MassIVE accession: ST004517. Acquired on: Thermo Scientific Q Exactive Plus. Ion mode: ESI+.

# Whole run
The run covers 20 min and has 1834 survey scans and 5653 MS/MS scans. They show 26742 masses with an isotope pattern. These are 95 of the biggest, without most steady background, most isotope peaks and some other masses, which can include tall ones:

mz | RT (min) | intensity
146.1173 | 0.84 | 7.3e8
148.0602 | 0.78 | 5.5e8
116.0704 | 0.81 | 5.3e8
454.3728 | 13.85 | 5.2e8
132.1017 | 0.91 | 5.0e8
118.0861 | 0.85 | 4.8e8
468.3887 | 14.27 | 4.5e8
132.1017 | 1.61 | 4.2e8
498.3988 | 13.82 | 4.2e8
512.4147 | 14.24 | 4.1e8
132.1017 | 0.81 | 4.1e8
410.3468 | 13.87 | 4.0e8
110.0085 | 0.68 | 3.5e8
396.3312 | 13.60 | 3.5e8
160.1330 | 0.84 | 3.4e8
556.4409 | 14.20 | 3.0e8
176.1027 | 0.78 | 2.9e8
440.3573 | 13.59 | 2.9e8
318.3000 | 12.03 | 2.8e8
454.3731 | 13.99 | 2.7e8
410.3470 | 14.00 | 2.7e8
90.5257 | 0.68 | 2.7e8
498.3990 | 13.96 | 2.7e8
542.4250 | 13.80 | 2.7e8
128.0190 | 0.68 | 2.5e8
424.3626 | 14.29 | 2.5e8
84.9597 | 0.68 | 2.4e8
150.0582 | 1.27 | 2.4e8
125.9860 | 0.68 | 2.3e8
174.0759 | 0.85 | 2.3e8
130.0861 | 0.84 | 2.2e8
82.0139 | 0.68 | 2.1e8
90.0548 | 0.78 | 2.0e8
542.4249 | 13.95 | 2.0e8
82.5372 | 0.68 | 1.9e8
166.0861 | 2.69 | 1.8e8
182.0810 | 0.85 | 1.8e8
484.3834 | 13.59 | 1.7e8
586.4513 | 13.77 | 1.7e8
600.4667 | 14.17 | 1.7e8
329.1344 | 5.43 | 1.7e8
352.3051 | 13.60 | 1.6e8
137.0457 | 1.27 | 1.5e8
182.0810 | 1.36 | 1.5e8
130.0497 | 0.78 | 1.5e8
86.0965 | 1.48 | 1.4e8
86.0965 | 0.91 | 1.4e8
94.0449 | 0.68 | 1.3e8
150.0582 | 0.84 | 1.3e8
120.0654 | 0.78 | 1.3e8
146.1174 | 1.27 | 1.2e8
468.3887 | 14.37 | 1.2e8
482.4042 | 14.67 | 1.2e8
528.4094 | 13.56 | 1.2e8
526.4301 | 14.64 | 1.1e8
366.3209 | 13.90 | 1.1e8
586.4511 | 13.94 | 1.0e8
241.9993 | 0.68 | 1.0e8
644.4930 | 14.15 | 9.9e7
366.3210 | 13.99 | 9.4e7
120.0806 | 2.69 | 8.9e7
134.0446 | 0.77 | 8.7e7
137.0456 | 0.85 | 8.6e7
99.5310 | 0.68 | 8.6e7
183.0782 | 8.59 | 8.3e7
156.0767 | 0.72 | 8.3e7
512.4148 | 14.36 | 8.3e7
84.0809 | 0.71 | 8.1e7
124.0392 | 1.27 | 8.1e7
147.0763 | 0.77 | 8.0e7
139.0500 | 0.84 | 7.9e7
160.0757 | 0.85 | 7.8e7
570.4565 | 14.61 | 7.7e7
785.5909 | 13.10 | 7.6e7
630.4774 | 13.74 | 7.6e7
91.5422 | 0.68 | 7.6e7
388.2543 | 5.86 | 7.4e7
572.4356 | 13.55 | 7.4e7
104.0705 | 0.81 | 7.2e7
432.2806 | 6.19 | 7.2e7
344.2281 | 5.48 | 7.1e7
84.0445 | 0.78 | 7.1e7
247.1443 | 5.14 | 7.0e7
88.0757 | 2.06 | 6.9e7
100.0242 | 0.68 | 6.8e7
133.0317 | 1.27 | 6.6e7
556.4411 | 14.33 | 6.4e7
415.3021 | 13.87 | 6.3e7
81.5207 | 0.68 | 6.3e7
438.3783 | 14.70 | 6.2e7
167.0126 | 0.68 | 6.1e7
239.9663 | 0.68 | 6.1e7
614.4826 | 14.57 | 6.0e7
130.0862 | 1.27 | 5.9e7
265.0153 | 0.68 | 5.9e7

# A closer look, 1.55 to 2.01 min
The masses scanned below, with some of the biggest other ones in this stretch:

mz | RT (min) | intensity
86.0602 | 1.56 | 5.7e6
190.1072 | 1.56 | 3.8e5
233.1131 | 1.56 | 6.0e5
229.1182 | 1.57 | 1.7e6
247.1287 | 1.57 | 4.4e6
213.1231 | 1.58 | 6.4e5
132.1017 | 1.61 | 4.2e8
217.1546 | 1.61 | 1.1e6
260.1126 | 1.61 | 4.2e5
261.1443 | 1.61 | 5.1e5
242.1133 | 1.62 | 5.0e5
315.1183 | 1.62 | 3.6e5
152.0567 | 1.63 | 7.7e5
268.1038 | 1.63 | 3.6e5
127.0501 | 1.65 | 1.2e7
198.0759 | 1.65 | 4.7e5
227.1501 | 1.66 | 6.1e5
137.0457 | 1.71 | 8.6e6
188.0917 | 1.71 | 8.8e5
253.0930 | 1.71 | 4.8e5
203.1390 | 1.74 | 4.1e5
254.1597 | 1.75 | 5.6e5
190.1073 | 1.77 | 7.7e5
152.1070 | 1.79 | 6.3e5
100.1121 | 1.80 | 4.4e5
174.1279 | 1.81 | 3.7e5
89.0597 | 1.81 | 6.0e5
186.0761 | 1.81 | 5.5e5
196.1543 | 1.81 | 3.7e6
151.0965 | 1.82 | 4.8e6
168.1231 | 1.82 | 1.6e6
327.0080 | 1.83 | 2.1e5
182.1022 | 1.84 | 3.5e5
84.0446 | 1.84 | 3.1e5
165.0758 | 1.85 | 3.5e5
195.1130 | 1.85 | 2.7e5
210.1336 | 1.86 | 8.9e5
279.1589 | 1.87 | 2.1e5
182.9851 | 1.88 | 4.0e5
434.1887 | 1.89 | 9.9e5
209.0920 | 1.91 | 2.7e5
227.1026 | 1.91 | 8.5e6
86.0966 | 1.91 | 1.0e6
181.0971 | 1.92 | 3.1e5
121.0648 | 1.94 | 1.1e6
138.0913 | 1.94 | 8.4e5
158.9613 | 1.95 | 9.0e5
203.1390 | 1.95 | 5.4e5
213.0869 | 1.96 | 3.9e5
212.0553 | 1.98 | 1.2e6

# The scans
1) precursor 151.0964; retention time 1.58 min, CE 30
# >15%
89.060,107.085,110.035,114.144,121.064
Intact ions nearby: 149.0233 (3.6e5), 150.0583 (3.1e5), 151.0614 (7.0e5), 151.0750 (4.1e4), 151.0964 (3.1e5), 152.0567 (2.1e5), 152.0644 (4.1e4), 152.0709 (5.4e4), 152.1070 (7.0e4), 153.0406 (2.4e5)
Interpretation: C6H15O4+; most likely C6H14O4 as [M+H]+. No structure assigned. The spectrum may be mixed.

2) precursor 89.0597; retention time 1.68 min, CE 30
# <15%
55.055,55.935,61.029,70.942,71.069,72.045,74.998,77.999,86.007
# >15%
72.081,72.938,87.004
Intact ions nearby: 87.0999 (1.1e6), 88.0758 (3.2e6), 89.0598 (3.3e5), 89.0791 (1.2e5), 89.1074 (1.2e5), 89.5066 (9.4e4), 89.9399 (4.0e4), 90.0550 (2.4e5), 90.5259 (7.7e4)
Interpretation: The ion is C4H9O2+. A better scan would help confirm this. Much of the strong signal is not assigned to this ion. The spectrum may be mixed.

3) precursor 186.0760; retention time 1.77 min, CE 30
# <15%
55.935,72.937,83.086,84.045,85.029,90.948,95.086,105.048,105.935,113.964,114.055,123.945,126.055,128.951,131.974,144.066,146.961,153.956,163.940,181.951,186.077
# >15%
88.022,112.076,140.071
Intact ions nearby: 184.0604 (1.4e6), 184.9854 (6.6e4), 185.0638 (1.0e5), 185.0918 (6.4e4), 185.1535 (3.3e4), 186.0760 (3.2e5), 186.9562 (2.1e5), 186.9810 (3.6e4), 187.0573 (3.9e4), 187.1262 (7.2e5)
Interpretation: The ion is C8H12NO4+.
Peaks: 83.086 C6H11+ | 84.045 C4H6NO+ | 85.029 C4H5O2+ | 112.076 C6H10NO+ (C2H2O3 lost) | 126.055 C6H8NO2+ (C2H4O2 lost) | 140.071 C7H10NO2+ (CH2O2 lost) | 186.077 C8H12NO4+ precursor

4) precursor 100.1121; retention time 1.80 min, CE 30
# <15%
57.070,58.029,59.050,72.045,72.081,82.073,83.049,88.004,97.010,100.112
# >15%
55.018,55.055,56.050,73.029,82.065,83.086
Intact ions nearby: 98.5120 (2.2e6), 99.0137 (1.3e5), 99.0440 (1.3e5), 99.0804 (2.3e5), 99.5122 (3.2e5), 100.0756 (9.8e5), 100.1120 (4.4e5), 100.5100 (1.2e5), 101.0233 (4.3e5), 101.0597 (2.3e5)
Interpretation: C6H14N+; most likely C6H13N as [M+H]+. No structure assigned. A better scan would help confirm this. The spectrum may be mixed.
Peaks: 55.055 C4H7+ (C2H7N lost) | 56.050 C3H6N+ (C3H8 lost) | 57.070 C4H9+ (C2H5N lost) | 72.081 C4H10N+ (C2H4 lost) | 83.086 C6H11+ (NH3 lost) | 100.112 C6H14N+ precursor
Ranked candidates for C6H13N [M+H]+: Cyclohexylamine, NC1CCCCC1 0.19 | 4-Methylpiperidine, CC1CCNCC1 0.08 | Hexamethyleneimine, C1CCCNCC1 0.03 | something else 0.70

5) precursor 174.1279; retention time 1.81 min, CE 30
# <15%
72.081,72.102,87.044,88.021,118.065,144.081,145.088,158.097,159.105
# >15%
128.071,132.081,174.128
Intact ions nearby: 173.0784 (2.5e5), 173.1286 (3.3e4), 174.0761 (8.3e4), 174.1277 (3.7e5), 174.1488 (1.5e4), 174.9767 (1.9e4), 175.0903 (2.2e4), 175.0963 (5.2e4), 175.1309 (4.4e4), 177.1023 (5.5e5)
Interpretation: C12H16N+; most likely C12H15N as [M+H]+. No structure assigned.
Peaks: 72.081 C4H10N+ | 118.065 C8H8N+ (C4H8 lost) | 132.081 C9H10N+ (C3H6 lost) | 144.081 C10H10N+ (C2H6 lost) | 145.088 C10H11N+• | 158.097 C11H12N+ (CH4 lost) | 159.105 C11H13N+• | 174.128 C12H16N+ precursor
Ranked candidates for C12H15N [M+H]+: 2,2,4-Trimethyl-1,2-dihydroquinoline, CC1=CC(C)(C)Nc2ccccc21 0.19 | something else 0.81

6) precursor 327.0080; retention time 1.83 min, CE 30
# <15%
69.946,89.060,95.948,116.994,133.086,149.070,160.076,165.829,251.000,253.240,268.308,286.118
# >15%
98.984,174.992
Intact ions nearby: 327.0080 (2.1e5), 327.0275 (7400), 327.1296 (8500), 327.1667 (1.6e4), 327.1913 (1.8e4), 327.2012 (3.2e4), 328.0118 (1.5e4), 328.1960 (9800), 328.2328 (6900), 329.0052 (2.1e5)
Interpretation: Ion formula probably C9H19Cl3O4P+.
Ranked candidates for C9H18Cl3O4P [M+H]+: Tris(2-chloropropyl) phosphate, CC(Cl)COP(=O)(OCC(C)Cl)OCC(C)Cl 0.19 | Tris(1-chloro-2-propyl)phosphate, CC(CCl)OP(=O)(OC(C)CCl)OC(C)CCl 0.17 | bis(1-chloropropan-2-yl) 2-chloropropyl phosphate, CC(Cl)COP(=O)(OC(C)CCl)OC(C)CCl 0.06 | 1-chloropropan-2-yl bis(2-chloropropyl) phosphate, CC(Cl)COP(=O)(OCC(C)Cl)OC(C)CCl 0.04 | Tris(3-chloropropyl) phosphate, O=P(OCCCCl)(OCCCCl)OCCCCl 0.04 | something else 0.50

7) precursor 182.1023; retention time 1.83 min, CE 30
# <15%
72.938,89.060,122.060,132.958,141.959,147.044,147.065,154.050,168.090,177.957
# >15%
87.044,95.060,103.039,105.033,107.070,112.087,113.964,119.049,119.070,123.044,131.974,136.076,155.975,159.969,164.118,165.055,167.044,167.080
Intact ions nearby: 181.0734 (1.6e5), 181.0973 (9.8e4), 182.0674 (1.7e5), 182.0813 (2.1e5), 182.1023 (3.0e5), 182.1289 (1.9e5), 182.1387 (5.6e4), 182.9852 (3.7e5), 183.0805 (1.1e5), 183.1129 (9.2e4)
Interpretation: The ion is C6H16NO5+. A better scan would help confirm this. Much of the strong signal is not assigned to this ion. The spectrum may be mixed.

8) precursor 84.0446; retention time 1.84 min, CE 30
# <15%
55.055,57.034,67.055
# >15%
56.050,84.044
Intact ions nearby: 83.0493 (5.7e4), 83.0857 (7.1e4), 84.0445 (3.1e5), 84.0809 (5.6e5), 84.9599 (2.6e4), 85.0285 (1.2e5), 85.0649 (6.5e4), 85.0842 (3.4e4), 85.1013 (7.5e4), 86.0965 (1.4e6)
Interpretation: C4H6NO+; most likely C4H5NO as [M+H]+. No structure assigned. A better scan would help confirm this. The spectrum may be mixed.
Peaks: 56.050 C3H6N+ (CO lost) | 57.034 C3H5O+ (HCN lost) | 84.044 C4H6NO+ precursor

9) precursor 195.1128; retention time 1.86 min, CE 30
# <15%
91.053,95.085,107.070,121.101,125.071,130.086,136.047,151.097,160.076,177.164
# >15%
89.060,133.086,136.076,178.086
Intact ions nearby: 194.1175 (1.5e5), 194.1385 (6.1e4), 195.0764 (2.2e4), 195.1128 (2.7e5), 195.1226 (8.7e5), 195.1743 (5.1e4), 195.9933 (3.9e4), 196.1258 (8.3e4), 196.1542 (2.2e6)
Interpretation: The ion is C10H15N2O2+.
Peaks: 125.071 C6H9N2O+ (C4H6O lost) | 136.076 C8H10NO+ (C2H5NO lost) | 178.086 C10H12NO2+ (NH3 lost)

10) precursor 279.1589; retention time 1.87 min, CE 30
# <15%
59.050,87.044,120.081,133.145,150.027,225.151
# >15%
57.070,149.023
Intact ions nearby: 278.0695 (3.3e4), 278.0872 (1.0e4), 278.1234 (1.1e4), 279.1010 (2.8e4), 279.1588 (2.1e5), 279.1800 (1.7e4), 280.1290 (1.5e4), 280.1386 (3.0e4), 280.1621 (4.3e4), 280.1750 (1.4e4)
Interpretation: C16H23O4+; most likely C16H22O4 as [M+H]+. No structure assigned. Class: Benzene and substituted derivatives.
Peaks: 57.070 C4H9+ | 59.050 C3H7O+ | 149.023 C8H5O3+

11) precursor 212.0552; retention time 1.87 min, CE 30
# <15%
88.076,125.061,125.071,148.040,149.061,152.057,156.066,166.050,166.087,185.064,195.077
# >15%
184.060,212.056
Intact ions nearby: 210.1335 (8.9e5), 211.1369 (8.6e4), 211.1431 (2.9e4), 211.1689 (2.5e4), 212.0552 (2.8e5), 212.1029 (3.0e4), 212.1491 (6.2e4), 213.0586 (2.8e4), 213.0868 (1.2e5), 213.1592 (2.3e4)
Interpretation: C9H10NO5+; most likely C9H9NO5 as [M+H]+. No structure assigned.
Peaks: 166.050 C8H8NO3+ (CH2O2 lost) | 184.060 C8H10NO4+ (CO lost) | 212.056 C9H10NO5+ precursor
Ranked candidates for C9H9NO5 [M+H]+: 4-(2-hydroxyethyl)pyridine-2,6-dicarboxylic acid, O=C(O)c1cc(CCO)cc(C(=O)O)n1 0.22 | O=C(O)c1ccc(CC(O)C(=O)O)cn1 (in silico) 0.11 | something else 0.67

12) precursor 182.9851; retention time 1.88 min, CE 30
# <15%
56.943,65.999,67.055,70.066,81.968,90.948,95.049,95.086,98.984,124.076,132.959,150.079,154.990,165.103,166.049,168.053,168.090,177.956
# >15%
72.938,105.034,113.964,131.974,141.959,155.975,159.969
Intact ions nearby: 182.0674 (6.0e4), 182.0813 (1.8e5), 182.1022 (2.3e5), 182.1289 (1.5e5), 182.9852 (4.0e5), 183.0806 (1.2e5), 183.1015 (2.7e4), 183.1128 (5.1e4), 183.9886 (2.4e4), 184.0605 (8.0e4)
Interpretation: Likely inorganic or metal-containing ion.

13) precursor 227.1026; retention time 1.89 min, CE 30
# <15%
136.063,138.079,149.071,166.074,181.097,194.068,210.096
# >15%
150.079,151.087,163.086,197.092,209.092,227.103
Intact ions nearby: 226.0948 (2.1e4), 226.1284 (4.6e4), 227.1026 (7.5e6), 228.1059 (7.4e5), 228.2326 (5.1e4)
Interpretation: C10H15N2O4+; most likely C10H14N2O4 as [M+H]+. No structure assigned. Class: Carboxylic acids and derivatives.
Peaks: 149.071 C8H9N2O+ (C2H6O3 lost) | 150.079 C8H10N2O+• | 151.087 C8H11N2O+ (C2H4O3 lost) | 163.086 C9H11N2O+ (CH2O2 + H2O lost) | 181.097 C9H13N2O2+ (CH2O2 lost) | 194.068 C9H10N2O3+• | 197.092 C9H13N2O3+ (CH2O lost) | 209.092 C10H13N2O3+ (H2O lost) | 227.103 C10H15N2O4+ precursor

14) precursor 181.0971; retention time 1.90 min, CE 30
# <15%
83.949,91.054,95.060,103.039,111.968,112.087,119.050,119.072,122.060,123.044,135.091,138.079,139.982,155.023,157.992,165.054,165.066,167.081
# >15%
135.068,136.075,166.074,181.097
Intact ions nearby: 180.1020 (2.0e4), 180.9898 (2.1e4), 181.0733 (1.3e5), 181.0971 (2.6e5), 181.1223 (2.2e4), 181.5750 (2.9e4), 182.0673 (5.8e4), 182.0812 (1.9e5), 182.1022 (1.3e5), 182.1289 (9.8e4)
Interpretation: Neutral losses: CH3NO to 136.075. By mass alone: 95.060 C5H7N2+.

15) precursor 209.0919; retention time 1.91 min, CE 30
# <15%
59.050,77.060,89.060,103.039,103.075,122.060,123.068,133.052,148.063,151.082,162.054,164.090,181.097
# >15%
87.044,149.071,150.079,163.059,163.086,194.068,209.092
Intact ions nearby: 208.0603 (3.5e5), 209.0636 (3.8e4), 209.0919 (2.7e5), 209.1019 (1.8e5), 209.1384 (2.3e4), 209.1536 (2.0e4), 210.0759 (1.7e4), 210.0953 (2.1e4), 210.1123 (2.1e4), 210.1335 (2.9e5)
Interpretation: Elutes with scan 13, and the two masses fit one molecule, C10H14N2O4, as [M+H]+ there and [M+H-H2O]+ here. The ion is then C10H13N2O3+.
Peaks: 59.050 C3H7O+ | 87.044 C4H7O2+ | 89.060 C4H9O2+ | 103.039 C4H7O3+ | 149.071 C8H9N2O+ (C2H4O2 lost) | 150.079 C8H10N2O+• | 163.086 C9H11N2O+ (CH2O2 lost) | 194.068 C9H10N2O3+• | 209.092 C10H13N2O3+ precursor

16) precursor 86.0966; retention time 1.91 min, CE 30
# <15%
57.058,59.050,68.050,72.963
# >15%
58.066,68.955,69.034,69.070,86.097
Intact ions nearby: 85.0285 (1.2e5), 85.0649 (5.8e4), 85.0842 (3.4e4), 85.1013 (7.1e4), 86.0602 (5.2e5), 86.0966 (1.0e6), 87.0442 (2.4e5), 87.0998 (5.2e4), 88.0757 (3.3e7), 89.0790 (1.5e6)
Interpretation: C5H12N+; most likely C5H11N as [M+H]+. No structure assigned.

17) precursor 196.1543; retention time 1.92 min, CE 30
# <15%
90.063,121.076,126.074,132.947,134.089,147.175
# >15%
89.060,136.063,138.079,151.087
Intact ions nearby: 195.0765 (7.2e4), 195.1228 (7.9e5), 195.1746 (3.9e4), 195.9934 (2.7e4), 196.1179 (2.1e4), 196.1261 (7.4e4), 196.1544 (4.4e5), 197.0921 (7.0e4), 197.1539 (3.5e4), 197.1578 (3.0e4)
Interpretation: By mass alone: 121.076 C7H9N2+.

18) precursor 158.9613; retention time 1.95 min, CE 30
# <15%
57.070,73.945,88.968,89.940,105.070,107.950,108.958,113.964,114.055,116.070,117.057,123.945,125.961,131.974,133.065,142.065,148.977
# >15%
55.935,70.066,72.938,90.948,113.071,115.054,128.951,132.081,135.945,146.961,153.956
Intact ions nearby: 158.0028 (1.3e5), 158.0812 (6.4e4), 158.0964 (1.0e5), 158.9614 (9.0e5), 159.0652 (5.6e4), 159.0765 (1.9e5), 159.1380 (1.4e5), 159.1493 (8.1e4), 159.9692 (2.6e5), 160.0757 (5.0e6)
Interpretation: Likely salt cluster ion.

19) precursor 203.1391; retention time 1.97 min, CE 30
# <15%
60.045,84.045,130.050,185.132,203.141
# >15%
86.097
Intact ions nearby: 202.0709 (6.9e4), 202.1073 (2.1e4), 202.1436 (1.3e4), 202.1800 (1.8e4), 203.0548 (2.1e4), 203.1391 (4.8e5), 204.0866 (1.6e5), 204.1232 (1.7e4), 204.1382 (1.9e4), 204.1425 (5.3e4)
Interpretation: The ion is C9H19N2O3+. Class: Carboxylic acids and derivatives.
Peaks: 86.097 C5H12N+ | 130.050 C5H8NO3+ (C4H11N lost) | 203.141 C9H19N2O3+ precursor

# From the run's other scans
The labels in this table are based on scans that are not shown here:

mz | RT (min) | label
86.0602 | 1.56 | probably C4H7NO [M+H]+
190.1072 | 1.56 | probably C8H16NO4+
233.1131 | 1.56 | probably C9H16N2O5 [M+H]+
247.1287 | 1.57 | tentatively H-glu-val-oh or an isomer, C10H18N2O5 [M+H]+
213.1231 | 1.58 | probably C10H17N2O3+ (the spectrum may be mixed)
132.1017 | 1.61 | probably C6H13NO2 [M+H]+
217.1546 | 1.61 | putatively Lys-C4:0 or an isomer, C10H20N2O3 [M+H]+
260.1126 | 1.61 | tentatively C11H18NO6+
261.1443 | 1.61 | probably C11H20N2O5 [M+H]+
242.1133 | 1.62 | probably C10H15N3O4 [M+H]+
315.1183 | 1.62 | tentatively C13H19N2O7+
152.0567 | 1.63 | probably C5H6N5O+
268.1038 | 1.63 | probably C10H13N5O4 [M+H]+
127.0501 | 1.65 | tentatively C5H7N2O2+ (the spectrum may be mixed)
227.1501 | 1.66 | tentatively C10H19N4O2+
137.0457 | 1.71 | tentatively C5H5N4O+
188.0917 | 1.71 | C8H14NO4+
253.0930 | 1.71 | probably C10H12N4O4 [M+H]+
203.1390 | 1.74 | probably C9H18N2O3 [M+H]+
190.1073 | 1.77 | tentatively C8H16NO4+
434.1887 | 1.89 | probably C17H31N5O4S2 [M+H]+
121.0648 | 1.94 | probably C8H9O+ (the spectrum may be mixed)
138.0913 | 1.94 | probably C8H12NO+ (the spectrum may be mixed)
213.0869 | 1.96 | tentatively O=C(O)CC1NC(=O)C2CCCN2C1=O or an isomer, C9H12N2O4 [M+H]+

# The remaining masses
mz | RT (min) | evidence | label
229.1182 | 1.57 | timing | probably [M+H-H2O]+ of the molecule that gives 247.1287 (tentatively H-glu-val-oh or an isomer)
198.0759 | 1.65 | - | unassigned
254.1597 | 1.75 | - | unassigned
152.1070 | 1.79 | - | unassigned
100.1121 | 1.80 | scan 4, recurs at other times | probably C6H13N [M+H]+ (the spectrum may be mixed) (perhaps background, or a peak's tail)
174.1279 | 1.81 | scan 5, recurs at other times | probably C12H15N [M+H]+ (perhaps background, or a peak's tail)
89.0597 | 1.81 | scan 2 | probably C4H9O2+ (the spectrum may be mixed)
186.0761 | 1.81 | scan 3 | C8H12NO4+
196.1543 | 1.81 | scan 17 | unassigned
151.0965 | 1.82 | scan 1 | probably C6H14O4 [M+H]+ (the spectrum may be mixed)
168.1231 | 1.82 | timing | probably [M+NH4]+ of the molecule that gives 151.0965 (C6H14O4)
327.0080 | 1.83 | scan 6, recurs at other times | tentatively C9H19Cl3O4P+ (perhaps background, or a peak's tail)
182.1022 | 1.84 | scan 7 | probably C6H16NO5+ (the spectrum may be mixed)
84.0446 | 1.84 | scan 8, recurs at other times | probably C4H5NO [M+H]+ (the spectrum may be mixed) (perhaps background, or a peak's tail)
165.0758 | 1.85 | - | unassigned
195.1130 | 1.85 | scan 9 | C10H15N2O2+
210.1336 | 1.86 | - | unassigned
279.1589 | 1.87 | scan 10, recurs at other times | probably C16H22O4 [M+H]+ (perhaps background, or a peak's tail)
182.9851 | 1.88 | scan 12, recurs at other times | probably an inorganic or metal-containing ion (perhaps background, or a peak's tail)
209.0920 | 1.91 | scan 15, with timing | probably [M+H-H2O]+ of the molecule that gives 227.1026 (C10H14N2O4)
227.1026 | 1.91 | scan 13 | probably C10H14N2O4 [M+H]+
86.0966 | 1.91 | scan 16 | probably C5H11N [M+H]+
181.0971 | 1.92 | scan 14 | unassigned
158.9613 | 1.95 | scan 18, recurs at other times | probably a salt cluster ion (perhaps background, or a peak's tail)
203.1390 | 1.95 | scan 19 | C9H19N2O3+
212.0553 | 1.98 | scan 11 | probably C9H9NO5 [M+H]+

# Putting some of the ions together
- At 1.57 min, 2 masses probably come from one molecule, tentatively H-glu-val-oh or an isomer (C10H18N2O5): 247.1287 [M+H]+ and 229.1182 [M+H-H2O]+.
- At 1.82 min, 2 masses probably come from one molecule, C6H14O4: 151.0965 [M+H]+ and 168.1231 [M+NH4]+.
- At 1.91 min, 2 masses probably come from one molecule, C10H14N2O4: 227.1026 [M+H]+ and 209.0920 [M+H-H2O]+.